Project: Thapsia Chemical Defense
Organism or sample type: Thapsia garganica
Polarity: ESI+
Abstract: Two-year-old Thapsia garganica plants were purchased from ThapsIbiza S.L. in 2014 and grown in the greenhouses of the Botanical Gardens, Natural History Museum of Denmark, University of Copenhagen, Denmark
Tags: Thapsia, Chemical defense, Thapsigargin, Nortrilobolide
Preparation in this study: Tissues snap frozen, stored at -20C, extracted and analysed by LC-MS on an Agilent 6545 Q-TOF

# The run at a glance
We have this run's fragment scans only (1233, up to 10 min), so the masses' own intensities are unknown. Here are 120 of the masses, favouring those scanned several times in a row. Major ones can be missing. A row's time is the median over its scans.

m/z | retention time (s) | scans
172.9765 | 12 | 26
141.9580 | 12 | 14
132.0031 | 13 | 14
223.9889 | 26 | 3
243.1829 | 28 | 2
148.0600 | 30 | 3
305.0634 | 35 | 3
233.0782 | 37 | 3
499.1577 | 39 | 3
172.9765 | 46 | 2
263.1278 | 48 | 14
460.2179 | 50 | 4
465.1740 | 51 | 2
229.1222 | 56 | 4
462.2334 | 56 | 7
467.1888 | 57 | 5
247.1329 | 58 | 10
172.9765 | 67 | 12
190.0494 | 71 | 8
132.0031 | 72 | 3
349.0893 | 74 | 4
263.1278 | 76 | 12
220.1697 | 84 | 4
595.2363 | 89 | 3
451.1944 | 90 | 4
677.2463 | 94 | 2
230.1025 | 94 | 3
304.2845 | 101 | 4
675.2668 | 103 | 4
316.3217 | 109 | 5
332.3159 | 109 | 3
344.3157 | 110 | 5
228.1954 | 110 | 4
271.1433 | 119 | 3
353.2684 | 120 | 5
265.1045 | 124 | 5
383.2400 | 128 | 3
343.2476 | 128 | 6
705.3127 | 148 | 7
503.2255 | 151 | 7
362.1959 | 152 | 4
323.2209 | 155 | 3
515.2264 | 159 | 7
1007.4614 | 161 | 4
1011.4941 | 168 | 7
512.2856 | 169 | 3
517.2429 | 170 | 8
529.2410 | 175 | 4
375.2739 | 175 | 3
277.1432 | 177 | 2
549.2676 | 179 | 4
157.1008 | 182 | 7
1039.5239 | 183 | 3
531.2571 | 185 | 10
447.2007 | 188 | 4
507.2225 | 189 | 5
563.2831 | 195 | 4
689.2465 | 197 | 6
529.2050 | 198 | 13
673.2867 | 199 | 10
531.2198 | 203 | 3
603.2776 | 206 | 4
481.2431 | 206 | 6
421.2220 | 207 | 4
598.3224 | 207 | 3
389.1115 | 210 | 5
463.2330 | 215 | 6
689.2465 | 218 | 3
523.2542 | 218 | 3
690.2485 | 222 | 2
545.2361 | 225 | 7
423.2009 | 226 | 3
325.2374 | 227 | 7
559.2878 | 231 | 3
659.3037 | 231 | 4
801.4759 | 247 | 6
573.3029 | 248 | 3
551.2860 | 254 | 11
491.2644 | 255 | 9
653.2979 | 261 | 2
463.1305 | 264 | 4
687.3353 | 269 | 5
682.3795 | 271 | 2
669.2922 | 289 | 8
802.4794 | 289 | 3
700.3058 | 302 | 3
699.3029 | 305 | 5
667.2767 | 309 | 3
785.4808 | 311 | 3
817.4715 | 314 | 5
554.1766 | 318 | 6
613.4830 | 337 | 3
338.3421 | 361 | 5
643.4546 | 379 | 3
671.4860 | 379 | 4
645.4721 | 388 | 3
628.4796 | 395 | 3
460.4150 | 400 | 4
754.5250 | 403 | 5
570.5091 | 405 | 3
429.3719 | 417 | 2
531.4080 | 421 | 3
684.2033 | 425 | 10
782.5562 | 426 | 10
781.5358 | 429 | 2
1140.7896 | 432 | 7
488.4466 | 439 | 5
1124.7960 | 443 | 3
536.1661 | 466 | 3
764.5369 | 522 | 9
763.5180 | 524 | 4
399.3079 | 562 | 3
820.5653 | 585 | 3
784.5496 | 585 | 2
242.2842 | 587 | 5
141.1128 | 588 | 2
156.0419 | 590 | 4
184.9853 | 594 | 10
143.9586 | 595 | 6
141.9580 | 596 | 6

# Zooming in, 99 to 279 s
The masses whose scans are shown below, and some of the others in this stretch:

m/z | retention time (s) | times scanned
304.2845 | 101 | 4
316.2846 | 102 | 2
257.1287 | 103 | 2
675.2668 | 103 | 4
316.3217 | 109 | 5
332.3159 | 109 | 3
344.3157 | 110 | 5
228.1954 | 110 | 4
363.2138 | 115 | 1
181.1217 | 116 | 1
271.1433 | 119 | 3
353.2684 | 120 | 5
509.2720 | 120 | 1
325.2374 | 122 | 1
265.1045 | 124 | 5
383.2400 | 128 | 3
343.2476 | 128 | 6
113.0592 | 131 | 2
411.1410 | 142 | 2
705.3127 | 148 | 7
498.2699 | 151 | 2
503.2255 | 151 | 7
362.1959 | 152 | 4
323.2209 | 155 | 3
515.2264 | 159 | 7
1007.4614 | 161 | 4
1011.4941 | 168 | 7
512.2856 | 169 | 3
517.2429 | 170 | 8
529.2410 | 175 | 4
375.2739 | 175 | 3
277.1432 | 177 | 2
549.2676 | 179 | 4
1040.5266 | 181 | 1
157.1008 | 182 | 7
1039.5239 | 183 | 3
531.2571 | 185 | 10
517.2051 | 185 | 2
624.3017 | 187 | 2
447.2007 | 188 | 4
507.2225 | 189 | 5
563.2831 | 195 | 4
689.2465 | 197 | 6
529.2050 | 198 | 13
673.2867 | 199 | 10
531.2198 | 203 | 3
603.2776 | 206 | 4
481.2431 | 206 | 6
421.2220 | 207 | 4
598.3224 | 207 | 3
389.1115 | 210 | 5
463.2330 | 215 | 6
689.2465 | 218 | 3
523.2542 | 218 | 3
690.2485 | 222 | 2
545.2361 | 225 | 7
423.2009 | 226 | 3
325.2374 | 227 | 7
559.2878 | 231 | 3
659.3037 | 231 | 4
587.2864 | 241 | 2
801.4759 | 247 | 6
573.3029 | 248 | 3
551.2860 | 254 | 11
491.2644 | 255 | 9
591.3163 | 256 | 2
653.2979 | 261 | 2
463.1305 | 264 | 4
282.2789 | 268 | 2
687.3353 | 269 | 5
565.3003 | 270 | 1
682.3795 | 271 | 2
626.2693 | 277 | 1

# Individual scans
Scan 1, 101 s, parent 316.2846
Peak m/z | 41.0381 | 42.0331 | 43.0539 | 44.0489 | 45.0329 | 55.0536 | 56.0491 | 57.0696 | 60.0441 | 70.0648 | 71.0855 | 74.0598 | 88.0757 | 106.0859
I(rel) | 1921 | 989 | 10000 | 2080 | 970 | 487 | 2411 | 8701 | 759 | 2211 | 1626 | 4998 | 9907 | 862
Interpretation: C18H38NO3+; most likely C18H37NO3 as [M+H]+. No structure assigned. Estimated probability 0.77.
Peak assignments: 41.0381 C3H5+; 42.0331 C2H4N+; 43.0539 C3H7+; 44.0489 C2H6N+; 45.0329 C2H5O+; 55.0536 C4H7+; 56.0491 C3H6N+; 57.0696 C4H9+; 60.0441 C2H6NO+; 70.0648 C4H8N+; 71.0855 C5H11+; 74.0598 C3H8NO+; 88.0757 C4H10NO+; 106.0859 C4H12NO2+

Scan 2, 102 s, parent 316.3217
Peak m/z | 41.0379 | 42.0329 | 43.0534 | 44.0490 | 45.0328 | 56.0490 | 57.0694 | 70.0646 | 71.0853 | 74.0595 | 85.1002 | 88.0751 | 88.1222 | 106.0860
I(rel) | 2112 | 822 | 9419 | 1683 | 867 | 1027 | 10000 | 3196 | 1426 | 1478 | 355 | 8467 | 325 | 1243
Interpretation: C19H42NO2+; most likely C19H41NO2 as [M+H]+. No structure assigned. Estimated probability 0.94. Likely class: Organonitrogen compounds.
Peak assignments: 41.0379 C3H5+; 42.0329 C2H4N+; 43.0534 C3H7+; 44.0490 C2H6N+; 45.0328 C2H5O+; 56.0490 C3H6N+; 57.0694 C4H9+; 70.0646 C4H8N+; 71.0853 C5H11+; 74.0595 C3H8NO+; 88.0751 C4H10NO+; 106.0860 C4H12NO2+
Ranked candidates for C19H41NO2 [M+H]+: 2-[2-hydroxyethyl(pentadecyl)amino]ethanol, CCCCCCCCCCCCCCCN(CCO)CCO (0.44); 2-[2-hydroxyethyl(13-methyltetradecyl)amino]ethanol, CC(C)CCCCCCCCCCCCN(CCO)CCO (0.04); other (0.52)

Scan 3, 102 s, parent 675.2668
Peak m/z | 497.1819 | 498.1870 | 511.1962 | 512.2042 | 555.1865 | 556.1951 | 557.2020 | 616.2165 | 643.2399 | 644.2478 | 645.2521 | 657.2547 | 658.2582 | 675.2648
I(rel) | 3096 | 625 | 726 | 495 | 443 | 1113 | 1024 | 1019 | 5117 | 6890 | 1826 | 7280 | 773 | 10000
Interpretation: Mass differences fit H2O to 657.2547, CH4O to 643.2399. Formula candidates: C34H43O14+ 0.73. Top candidate: [M+H]+ of C34H42O14. If C34H43O14+: assigned product ions: 657.2547 C34H41O13+, 643.2399 C33H39O13+, 557.2020 C29H33O11+, 555.1865 C29H31O11+, 511.1962 C28H31O9+.

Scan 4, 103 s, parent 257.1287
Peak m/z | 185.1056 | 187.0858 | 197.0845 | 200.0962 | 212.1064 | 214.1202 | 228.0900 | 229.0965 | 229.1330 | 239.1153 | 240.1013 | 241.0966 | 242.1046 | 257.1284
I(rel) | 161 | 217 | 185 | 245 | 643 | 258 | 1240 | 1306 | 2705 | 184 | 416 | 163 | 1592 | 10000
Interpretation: The ion is C15H17N2O2+. Estimated probability 1.00.
Peak assignments: 185.1056 C12H13N2+ loss of C3H4O2; 187.0858 C11H11N2O+ loss of C4H6O; 212.1064 C14H14NO+ loss of CH3NO; 228.0900 C13H12N2O2+•; 229.0965 C13H13N2O2+ loss of C2H4; 229.1330 C14H17N2O+ loss of CO; 240.1013 C15H14NO2+ loss of NH3; 241.0966 C14H13N2O2+ loss of CH4; 242.1046 C14H14N2O2+•; 257.1284 precursor

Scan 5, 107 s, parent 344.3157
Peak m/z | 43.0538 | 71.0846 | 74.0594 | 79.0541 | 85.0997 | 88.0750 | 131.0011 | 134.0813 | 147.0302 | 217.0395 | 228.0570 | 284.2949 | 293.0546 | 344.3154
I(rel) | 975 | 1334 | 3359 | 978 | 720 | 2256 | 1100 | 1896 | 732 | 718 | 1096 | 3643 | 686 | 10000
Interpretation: The ion is C20H42NO3+. Estimated probability 0.94.
Peak assignments: 43.0538 C3H7+; 71.0846 C5H11+; 74.0594 C3H8NO+; 79.0541 C6H7+; 88.0750 C4H10NO+; 134.0813 C5H12NO3+; 284.2949 C18H38NO+ loss of C2H4O2; 344.3154 precursor

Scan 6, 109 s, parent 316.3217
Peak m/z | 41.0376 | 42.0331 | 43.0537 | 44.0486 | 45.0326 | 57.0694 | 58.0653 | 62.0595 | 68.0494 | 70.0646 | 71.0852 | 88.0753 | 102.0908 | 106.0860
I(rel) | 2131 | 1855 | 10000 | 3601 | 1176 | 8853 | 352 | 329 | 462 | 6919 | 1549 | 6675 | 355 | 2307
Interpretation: C19H42NO2+; most likely C19H41NO2 as [M+H]+. No structure assigned. Estimated probability 0.94. Likely class: Organonitrogen compounds.
Peak assignments: 41.0376 C3H5+; 42.0331 C2H4N+; 43.0537 C3H7+; 44.0486 C2H6N+; 45.0326 C2H5O+; 57.0694 C4H9+; 68.0494 C4H6N+; 70.0646 C4H8N+; 71.0852 C5H11+; 88.0753 C4H10NO+; 106.0860 C4H12NO2+
Ranked candidates for C19H41NO2 [M+H]+: 2-[2-hydroxyethyl(pentadecyl)amino]ethanol, CCCCCCCCCCCCCCCN(CCO)CCO (0.44); 2-[2-hydroxyethyl(13-methyltetradecyl)amino]ethanol, CC(C)CCCCCCCCCCCCN(CCO)CCO (0.04); other (0.52)

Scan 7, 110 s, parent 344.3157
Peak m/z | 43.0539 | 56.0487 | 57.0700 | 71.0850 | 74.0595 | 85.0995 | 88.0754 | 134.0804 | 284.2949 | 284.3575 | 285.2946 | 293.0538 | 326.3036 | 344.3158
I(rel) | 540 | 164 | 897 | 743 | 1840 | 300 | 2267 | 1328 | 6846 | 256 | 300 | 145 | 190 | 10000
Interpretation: C20H42NO3+; most likely C20H41NO3 as [M+H]+. No structure assigned. Estimated probability 0.91.
Peak assignments: 43.0539 C3H7+; 57.0700 C4H9+; 71.0850 C5H11+; 74.0595 C3H8NO+; 88.0754 C4H10NO+; 134.0804 C5H12NO3+; 284.2949 C18H38NO+ loss of C2H4O2; 344.3158 precursor

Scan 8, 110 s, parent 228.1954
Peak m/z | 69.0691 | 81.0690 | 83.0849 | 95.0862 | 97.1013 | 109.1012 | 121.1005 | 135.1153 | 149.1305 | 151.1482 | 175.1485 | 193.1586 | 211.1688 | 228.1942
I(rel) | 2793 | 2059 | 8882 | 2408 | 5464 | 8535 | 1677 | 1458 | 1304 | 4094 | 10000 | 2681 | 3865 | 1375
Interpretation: The ion is C13H26NO2+. Estimated probability 1.00. Likely class: Fatty Acyls.
Peak assignments: 69.0691 C5H9+ loss of C8H17NO2; 81.0690 C6H9+ loss of C7H17NO2; 83.0849 C6H11+ loss of C7H15NO2; 95.0862 C7H11+ loss of C6H15NO2; 97.1013 C7H13+ loss of C6H13NO2; 109.1012 C8H13+ loss of C5H13NO2; 121.1005 C9H13+; 135.1153 C10H15+; 151.1482 C11H19+ loss of C2H7NO2; 175.1485 C13H19+ loss of 2 H2O + NH3; 193.1586 C13H21O+ loss of H2O + NH3; 211.1688 C13H23O2+ loss of NH3; 228.1942 precursor

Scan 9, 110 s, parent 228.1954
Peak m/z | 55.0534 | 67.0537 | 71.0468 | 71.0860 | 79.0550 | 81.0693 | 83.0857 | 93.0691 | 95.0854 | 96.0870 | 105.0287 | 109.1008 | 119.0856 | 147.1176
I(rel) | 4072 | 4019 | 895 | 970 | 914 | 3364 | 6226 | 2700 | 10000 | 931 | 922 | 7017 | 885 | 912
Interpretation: The ion is C13H26NO2+. Estimated probability 1.00. Likely class: Fatty Acyls.
Peak assignments: 55.0534 C4H7+ loss of C9H19NO2; 67.0537 C5H7+ loss of C8H19NO2; 71.0860 C5H11+ loss of C8H15NO2; 79.0550 C6H7+; 81.0693 C6H9+ loss of C7H17NO2; 83.0857 C6H11+ loss of C7H15NO2; 93.0691 C7H9+; 95.0854 C7H11+ loss of C6H15NO2; 109.1008 C8H13+ loss of C5H13NO2; 119.0856 C9H11+; 147.1176 C11H15+

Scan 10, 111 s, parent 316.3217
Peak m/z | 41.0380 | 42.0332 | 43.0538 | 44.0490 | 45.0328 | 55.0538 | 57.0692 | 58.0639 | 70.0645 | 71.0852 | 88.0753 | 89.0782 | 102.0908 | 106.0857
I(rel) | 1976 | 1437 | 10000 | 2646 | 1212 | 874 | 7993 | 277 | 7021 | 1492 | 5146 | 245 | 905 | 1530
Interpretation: C19H42NO2+; most likely C19H41NO2 as [M+H]+. No structure assigned. Estimated probability 0.94. Likely class: Organonitrogen compounds.
Peak assignments: 41.0380 C3H5+; 42.0332 C2H4N+; 43.0538 C3H7+; 44.0490 C2H6N+; 45.0328 C2H5O+; 55.0538 C4H7+; 57.0692 C4H9+; 70.0645 C4H8N+; 71.0852 C5H11+; 88.0753 C4H10NO+; 102.0908 C5H12NO+; 106.0857 C4H12NO2+
Ranked candidates for C19H41NO2 [M+H]+: 2-[2-hydroxyethyl(pentadecyl)amino]ethanol, CCCCCCCCCCCCCCCN(CCO)CCO (0.44); 2-[2-hydroxyethyl(13-methyltetradecyl)amino]ethanol, CC(C)CCCCCCCCCCCCN(CCO)CCO (0.04); other (0.52)

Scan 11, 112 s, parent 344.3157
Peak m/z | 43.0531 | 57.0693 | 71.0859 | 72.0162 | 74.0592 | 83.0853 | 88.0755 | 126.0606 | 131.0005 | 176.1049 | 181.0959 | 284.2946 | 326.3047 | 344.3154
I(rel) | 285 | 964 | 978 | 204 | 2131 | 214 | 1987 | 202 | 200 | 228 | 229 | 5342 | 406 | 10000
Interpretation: C20H42NO3+; most likely C20H41NO3 as [M+H]+. No structure assigned. Estimated probability 0.89.
Peak assignments: 43.0531 C3H7+; 57.0693 C4H9+; 71.0859 C5H11+; 74.0592 C3H8NO+; 83.0853 C6H11+; 88.0755 C4H10NO+; 284.2946 C18H38NO+ loss of C2H4O2; 326.3047 C20H40NO2+ loss of H2O; 344.3154 precursor

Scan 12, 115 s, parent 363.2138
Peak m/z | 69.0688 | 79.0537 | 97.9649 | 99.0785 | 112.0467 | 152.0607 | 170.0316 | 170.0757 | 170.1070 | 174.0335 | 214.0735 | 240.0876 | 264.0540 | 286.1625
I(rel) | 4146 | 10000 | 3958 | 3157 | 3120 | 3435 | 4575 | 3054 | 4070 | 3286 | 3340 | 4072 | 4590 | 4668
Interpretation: Tentative composition C19H32NaO5+. Another ion of the same compound would help confirm this. Much of the strong signal is not assigned to this ion.

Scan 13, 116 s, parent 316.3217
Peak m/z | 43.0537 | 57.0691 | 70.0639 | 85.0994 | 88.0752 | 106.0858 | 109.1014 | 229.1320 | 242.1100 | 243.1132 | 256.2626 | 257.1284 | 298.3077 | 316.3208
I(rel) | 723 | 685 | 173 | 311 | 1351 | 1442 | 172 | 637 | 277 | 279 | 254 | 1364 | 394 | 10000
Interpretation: Tentative composition C19H42NO2+. Estimated probability 0.59.
Peak assignments: 43.0537 C3H7+; 57.0691 C4H9+; 70.0639 C4H8N+; 88.0752 C4H10NO+; 106.0858 C4H12NO2+; 109.1014 C8H13+; 256.2626 C16H34NO+ loss of C3H8O; 298.3077 C19H40NO+ loss of H2O; 316.3208 precursor
Ranked candidates: 2-[2-hydroxyethyl(pentadecyl)amino]ethanol, CCCCCCCCCCCCCCCN(CCO)CCO as [M+H]+ (0.15); FA 19:0, CCCCCCCCCCCCCCCCCCC(=O)O as [M+NH4]+ (0.08); Methyl stearate, CCCCCCCCCCCCCCCCCC(=O)OC as [M+NH4]+ (0.06); other (0.71)

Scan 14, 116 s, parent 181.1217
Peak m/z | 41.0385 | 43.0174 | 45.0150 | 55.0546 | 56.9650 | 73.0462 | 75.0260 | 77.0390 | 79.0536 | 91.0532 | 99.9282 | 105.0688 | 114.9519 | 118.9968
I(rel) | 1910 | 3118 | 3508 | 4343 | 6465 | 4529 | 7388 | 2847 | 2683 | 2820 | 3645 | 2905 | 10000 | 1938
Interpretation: Tentative composition C11H17O2+. Much of the strong signal is not assigned to this ion.

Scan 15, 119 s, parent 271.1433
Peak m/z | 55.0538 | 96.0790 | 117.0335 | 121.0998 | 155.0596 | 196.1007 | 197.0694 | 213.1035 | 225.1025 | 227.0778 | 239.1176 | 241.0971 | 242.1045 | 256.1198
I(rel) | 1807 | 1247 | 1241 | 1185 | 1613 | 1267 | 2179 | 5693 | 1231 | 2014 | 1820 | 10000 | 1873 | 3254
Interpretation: C16H19N2O2+; most likely C16H18N2O2 as [M+H]+. No structure assigned. This scan alone may not settle the call. Estimated probability 0.83.
Peak assignments: 55.0538 C4H7+; 117.0335 C8H5O+ loss of C8H14N2O; 121.0998 C9H13+ loss of C7H6N2O2; 155.0596 C10H7N2+ loss of C6H12O2; 197.0694 C12H9N2O+ loss of C4H10O; 225.1025 C14H13N2O+ loss of C2H6O; 239.1176 C15H15N2O+ loss of CH4O; 241.0971 C14H13N2O2+ loss of C2H6; 242.1045 C14H14N2O2+•; 256.1198 C15H16N2O2+•

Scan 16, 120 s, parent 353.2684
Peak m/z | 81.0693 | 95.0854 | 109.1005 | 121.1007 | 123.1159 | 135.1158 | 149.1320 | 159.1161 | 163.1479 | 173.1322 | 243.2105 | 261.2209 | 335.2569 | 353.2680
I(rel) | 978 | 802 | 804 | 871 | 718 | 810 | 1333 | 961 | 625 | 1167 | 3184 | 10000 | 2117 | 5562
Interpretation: A weak lead: MG 18:3, C21H36O4, [M+H]+. Estimated probability 0.52.
Peak assignments: 81.0693 C6H9+; 95.0854 C7H11+; 109.1005 C8H13+; 121.1007 C9H13+; 123.1159 C9H15+; 135.1158 C10H15+; 149.1320 C11H17+; 159.1161 C12H15+; 163.1479 C12H19+ loss of C9H18O4; 173.1322 C13H17+; 243.2105 C18H27+; 261.2209 C18H29O+ loss of C3H8O3; 335.2569 C21H35O3+ loss of H2O; 353.2680 precursor

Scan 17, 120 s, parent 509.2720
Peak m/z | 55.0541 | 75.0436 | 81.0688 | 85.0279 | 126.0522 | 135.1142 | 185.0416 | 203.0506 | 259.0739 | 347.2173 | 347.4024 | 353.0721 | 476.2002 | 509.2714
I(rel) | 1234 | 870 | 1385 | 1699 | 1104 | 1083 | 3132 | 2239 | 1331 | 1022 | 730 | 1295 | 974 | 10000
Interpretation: Tentative composition C25H42NaO9+. Estimated probability 0.80.
Peak assignments: 55.0541 C4H7+; 75.0436 C3H7O2+; 81.0688 C6H9+; 85.0279 C4H5O2+; 185.0416 C6H10NaO5+; 347.2173 C19H32NaO4+ loss of C6H10O5; 509.2714 precursor
Ranked candidates for C25H42O9 [M+Na]+: CC1(O)CC2CCC3C(C)(C(=O)OC4OC(CO)C(O)C(O)C4O)CCCC3(C)C2CCC1O (0.14); other (0.86)

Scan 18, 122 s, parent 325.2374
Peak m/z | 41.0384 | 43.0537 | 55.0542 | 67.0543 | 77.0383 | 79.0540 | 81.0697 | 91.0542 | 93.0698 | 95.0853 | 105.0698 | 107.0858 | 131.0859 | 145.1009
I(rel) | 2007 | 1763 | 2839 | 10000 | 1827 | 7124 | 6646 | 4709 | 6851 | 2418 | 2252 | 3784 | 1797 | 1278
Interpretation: Likely the lipid MG 16:3 (C19H32O4, [M+H]+). Estimated probability 0.81.
Peak assignments: 41.0384 C3H5+; 43.0537 C3H7+; 55.0542 C4H7+; 67.0543 C5H7+; 77.0383 C6H5+; 79.0540 C6H7+; 81.0697 C6H9+; 91.0542 C7H7+; 93.0698 C7H9+; 95.0853 C7H11+; 105.0698 C8H9+; 107.0858 C8H11+; 131.0859 C10H11+; 145.1009 C11H13+

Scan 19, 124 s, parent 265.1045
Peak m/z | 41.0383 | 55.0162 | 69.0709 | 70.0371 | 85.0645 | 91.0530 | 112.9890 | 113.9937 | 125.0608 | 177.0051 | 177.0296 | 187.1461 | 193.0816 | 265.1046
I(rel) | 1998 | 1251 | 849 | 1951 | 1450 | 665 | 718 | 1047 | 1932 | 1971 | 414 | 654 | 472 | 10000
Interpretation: Tentative composition C12H18NaO5+. This scan alone may not settle the call. Estimated probability 0.74.
Peak assignments: 41.0383 C3H5+; 55.0162 CH4NaO+; 69.0709 C5H9+ loss of C7H9NaO5; 85.0645 C5H9O+ loss of C7H9NaO4; 91.0530 C7H7+ loss of C5H11NaO5; 113.9937 C4H2O4+•; 193.0816 C9H14NaO3+ loss of C3H4O2; 265.1046 precursor

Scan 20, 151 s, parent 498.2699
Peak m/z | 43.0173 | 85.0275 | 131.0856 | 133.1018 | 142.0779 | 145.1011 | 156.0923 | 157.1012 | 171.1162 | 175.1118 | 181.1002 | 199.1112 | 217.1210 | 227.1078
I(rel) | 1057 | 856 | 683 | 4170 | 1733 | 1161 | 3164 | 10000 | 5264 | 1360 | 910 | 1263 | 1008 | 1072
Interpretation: Tentative composition C25H40NO9+. Estimated probability 0.78.
Peak assignments: 43.0173 C2H3O+; 85.0275 C4H5O2+; 131.0856 C10H11+; 133.1018 C10H13+; 142.0779 C11H10+•; 145.1011 C11H13+; 156.0923 C12H12+•; 157.1012 C12H13+; 171.1162 C13H15+; 175.1118 C12H15O+; 181.1002 C14H13+; 199.1112 C14H15O+; 217.1210 C14H17O2+; 227.1078 C15H15O2+

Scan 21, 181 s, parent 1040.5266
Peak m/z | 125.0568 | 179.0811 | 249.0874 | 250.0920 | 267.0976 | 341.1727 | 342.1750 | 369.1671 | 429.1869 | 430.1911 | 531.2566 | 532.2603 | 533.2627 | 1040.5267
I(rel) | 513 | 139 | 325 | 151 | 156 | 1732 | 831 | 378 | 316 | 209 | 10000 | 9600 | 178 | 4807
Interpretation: The ion is C54H80NaO18+. What was isolated is the M+1 isotope of that ion.

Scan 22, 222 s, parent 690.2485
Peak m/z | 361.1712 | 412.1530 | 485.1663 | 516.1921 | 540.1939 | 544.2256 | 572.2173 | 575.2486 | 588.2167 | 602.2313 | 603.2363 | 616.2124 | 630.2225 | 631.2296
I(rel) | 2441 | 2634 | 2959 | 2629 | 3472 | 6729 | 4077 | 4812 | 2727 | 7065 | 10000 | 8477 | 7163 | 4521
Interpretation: No annotation.

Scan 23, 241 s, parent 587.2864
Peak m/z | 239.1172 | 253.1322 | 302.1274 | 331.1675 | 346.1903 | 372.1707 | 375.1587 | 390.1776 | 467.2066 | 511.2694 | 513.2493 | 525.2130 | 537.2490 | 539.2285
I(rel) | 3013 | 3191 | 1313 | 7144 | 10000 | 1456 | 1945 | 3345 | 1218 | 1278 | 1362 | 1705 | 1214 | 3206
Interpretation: C33H39N4O6+; most likely C33H38N4O6 as [M+H]+. No structure assigned. Estimated probability 0.90. Likely class: Tetrapyrroles and derivatives.
Peak assignments: 239.1172 C15H15N2O+; 253.1322 C16H17N2O+; 302.1274 C19H16N3O+; 331.1675 C23H23O2+; 346.1903 C22H24N3O+; 372.1707 C23H22N3O2+; 375.1587 C24H23O4+; 467.2066 C28H27N4O3+ loss of C5H12O3; 511.2694 C31H35N4O3+ loss of C2H4O3; 513.2493 C30H33N4O4+ loss of C3H6O2; 525.2130 C30H29N4O5+; 537.2490 C32H33N4O4+; 539.2285 C31H31N4O5+
Ranked candidates for C33H38N4O6 [M+H]+: CCC1=C(C)C(=Cc2[nH]c(C=C3N=C(C=C4NC(=O)C(C)=C4CC)C(C)=C3CCC(=O)O)c(CCC(=O)O)c2C)NC1=O (0.07); CCC1=C(C)C(=O)NC1=CC1=NC(=Cc2[nH]c(C=C3NC(=O)C(C)=C3CC)c(C)c2CCC(=O)O)C(CCC(=O)O)=C1C (0.05); other (0.88)

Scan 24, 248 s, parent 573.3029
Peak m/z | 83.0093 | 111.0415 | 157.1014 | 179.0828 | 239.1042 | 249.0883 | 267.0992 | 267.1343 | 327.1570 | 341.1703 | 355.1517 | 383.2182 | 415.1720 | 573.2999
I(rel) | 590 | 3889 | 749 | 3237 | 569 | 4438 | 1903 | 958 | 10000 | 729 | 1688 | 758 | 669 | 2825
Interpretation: Low-mass fragments fit 157.1014 C12H13+. Formula candidates: C30H46NaO9+ 0.15.

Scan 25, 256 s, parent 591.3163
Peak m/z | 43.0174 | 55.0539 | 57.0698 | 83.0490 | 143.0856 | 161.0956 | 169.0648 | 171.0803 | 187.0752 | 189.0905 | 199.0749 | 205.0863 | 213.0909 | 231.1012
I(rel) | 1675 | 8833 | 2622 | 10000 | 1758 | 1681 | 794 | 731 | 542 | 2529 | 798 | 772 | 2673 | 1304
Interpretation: The ion is C32H47O10+. Estimated probability 0.97.
Peak assignments: 43.0174 C2H3O+; 55.0539 C4H7+; 57.0698 C4H9+; 83.0490 C5H7O+; 143.0856 C11H11+; 161.0956 C11H13O+; 169.0648 C12H9O+; 171.0803 C12H11O+; 187.0752 C12H11O2+; 189.0905 C12H13O2+; 199.0749 C13H11O2+; 205.0863 C12H13O3+; 213.0909 C14H13O2+; 231.1012 C14H15O3+

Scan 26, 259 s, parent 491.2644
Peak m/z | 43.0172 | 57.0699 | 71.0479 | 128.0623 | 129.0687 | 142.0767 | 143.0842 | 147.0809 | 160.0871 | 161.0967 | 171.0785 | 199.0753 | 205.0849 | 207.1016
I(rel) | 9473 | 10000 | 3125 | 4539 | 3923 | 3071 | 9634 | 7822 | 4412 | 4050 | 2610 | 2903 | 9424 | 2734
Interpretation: The ion is C27H39O8+. Estimated probability 0.93.
Peak assignments: 43.0172 C2H3O+; 57.0699 C4H9+; 71.0479 C4H7O+; 128.0623 C10H8+•; 129.0687 C10H9+; 142.0767 C11H10+•; 143.0842 C11H11+; 147.0809 C10H11O+; 160.0871 C11H12O+•; 161.0967 C11H13O+; 199.0753 C13H11O2+; 205.0849 C12H13O3+; 207.1016 C12H15O3+

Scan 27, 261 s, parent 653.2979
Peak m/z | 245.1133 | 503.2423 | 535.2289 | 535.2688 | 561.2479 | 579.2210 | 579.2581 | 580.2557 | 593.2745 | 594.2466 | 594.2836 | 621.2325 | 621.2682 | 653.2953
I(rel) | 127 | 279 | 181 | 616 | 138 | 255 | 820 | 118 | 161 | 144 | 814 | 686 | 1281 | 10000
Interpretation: C37H41N4O7+; most likely C37H40N4O7 as [M+H]+. No structure assigned. Estimated probability 0.84. Likely class: Tetrapyrroles and derivatives.
Peak assignments: 245.1133 C10H17N2O5+; 561.2479 C34H33N4O4+ loss of C3H8O3; 579.2210 C33H31N4O6+ loss of C4H10O; 579.2581 C34H35N4O5+ loss of C3H6O2; 593.2745 C35H37N4O5+ loss of C2H4O2; 594.2466 C36H36NO7+ loss of CH5N3; 621.2682 C36H37N4O6+ loss of CH4O; 653.2953 precursor

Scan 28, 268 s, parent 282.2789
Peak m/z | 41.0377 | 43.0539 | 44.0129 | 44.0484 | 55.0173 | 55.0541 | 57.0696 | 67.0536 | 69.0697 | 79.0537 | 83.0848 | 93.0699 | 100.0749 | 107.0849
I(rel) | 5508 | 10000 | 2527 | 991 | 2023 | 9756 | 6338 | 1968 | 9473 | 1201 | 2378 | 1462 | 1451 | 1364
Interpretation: C18H36NO+; most likely C18H35NO as [M+H]+. No structure assigned. Estimated probability 0.95.
Peak assignments: 41.0377 C3H5+; 43.0539 C3H7+; 44.0129 CH2NO+; 44.0484 C2H6N+; 55.0173 C3H3O+; 55.0541 C4H7+; 57.0696 C4H9+; 67.0536 C5H7+; 69.0697 C5H9+; 79.0537 C6H7+; 83.0848 C6H11+ loss of C12H25NO; 93.0699 C7H9+; 100.0749 C5H10NO+ loss of C13H26; 107.0849 C8H11+

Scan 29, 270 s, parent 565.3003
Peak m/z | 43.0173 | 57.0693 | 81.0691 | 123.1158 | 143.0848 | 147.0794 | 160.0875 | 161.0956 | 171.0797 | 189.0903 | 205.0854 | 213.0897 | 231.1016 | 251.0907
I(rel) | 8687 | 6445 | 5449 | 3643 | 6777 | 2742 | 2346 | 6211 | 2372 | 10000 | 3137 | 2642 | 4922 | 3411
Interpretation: The ion is C30H45O10+. Estimated probability 0.99.
Peak assignments: 43.0173 C2H3O+; 57.0693 C4H9+; 81.0691 C6H9+; 123.1158 C9H15+; 143.0848 C11H11+; 147.0794 C10H11O+; 160.0875 C11H12O+•; 161.0956 C11H13O+; 171.0797 C12H11O+; 189.0903 C12H13O2+; 205.0854 C12H13O3+; 213.0897 C14H13O2+; 231.1016 C14H15O3+; 251.0907 C13H15O5+

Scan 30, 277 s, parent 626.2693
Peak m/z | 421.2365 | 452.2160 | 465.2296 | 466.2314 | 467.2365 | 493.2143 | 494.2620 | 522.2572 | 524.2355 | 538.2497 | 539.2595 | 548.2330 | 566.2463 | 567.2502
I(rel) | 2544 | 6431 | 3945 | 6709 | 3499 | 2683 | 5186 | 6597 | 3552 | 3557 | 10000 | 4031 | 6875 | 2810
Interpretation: C31H35F3N7O4+ fits the precursor's mass; [M+H]+ of C31H34F3N7O4. Structure not assigned.
Peak assignments: 566.2463 C29H31F3N7O2+ loss of C2H4O2

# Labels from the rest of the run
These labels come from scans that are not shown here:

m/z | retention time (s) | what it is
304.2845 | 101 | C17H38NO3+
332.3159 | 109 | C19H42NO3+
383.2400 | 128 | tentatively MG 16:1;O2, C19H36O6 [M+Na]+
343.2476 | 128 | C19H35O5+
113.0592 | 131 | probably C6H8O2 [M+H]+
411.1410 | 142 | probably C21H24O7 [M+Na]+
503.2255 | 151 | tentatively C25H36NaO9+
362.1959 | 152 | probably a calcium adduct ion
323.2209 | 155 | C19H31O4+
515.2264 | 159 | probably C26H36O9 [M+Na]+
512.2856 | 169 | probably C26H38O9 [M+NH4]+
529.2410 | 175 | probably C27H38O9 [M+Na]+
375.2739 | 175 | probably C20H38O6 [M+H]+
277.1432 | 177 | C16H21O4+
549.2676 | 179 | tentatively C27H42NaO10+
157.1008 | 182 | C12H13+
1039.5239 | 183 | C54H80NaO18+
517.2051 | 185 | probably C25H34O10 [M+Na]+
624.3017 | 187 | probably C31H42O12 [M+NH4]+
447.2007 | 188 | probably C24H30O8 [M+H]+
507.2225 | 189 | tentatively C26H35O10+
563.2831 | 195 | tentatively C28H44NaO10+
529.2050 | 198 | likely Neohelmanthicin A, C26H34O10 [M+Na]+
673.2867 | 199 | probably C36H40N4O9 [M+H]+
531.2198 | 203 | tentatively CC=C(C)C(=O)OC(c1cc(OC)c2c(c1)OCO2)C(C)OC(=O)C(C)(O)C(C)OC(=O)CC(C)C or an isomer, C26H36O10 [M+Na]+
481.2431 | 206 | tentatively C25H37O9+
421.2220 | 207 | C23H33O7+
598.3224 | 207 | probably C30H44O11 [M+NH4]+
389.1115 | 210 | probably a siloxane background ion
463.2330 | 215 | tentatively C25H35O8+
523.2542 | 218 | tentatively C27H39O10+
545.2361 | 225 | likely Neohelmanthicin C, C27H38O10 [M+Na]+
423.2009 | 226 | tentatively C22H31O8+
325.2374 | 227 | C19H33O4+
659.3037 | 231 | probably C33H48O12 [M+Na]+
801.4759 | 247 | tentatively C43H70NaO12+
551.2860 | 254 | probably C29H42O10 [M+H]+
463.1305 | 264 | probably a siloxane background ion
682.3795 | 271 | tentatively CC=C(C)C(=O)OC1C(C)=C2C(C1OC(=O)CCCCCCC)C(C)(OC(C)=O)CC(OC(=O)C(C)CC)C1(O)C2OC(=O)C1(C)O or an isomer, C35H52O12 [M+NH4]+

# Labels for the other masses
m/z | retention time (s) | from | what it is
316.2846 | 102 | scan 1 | probably C18H37NO3 [M+H]+
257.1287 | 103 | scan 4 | C15H17N2O2+
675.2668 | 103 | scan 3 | unknown
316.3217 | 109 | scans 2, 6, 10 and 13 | probably C19H41NO2 [M+H]+
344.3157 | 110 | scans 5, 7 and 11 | probably C20H41NO3 [M+H]+
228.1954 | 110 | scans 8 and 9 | C13H26NO2+
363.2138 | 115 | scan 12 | tentatively C19H32NaO5+ (the spectrum may be mixed)
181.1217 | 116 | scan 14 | tentatively C11H17O2+ (the spectrum may be mixed)
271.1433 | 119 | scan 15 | probably C16H18N2O2 [M+H]+
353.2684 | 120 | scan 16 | tentatively MG 18:3, C21H36O4 [M+H]+
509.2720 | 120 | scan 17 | tentatively C25H42NaO9+
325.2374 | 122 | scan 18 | likely MG 16:3, C19H32O4 [M+H]+
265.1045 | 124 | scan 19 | tentatively C12H18NaO5+
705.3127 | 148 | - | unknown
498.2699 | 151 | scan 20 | tentatively C25H40NO9+
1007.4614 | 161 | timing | probably [2M+Na]+ of the molecule that gives 515.2264 (C26H36O9)
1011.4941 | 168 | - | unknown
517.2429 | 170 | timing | probably [M+Na]+ of the molecule that gives 512.2856 (C26H38O9)
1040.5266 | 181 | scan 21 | perhaps an isotope peak of C54H80NaO18+
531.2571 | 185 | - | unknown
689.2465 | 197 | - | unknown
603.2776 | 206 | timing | probably [M+Na]+ of the molecule that gives 598.3224 (C30H44O11)
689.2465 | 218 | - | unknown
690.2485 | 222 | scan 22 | unknown
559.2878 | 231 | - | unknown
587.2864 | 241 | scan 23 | probably C33H38N4O6 [M+H]+
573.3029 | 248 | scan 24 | unknown
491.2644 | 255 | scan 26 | C27H39O8+
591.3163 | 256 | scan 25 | C32H47O10+
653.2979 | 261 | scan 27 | probably C37H40N4O7 [M+H]+
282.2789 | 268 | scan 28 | probably C18H35NO [M+H]+
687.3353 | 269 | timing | probably [M+Na]+ of the molecule that gives 682.3795 (C35H52O12)
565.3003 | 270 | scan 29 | C30H45O10+
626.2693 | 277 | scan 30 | probably C31H34F3N7O4 [M+H]+

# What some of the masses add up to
- At 159 s, 2 masses probably come from one molecule, C26H36O9: 515.2264 [M+Na]+ and 1007.4614 [2M+Na]+.
- At 169 s, 2 masses probably come from one molecule, C26H38O9: 512.2856 [M+NH4]+ and 517.2429 [M+Na]+.
- At 207 s, 2 masses probably come from one molecule, C30H44O11: 598.3224 [M+NH4]+ and 603.2776 [M+Na]+.
- At 271 s, 2 masses probably come from one molecule, tentatively CC=C(C)C(=O)OC1C(C)=C2C(C1OC(=O)CCCCCCC)C(C)(OC(C)=O)CC(OC(=O)C(C)CC)C1(O)C2OC(=O)C1(C)O or an isomer (C35H52O12): 682.3795 [M+NH4]+ and 687.3353 [M+Na]+.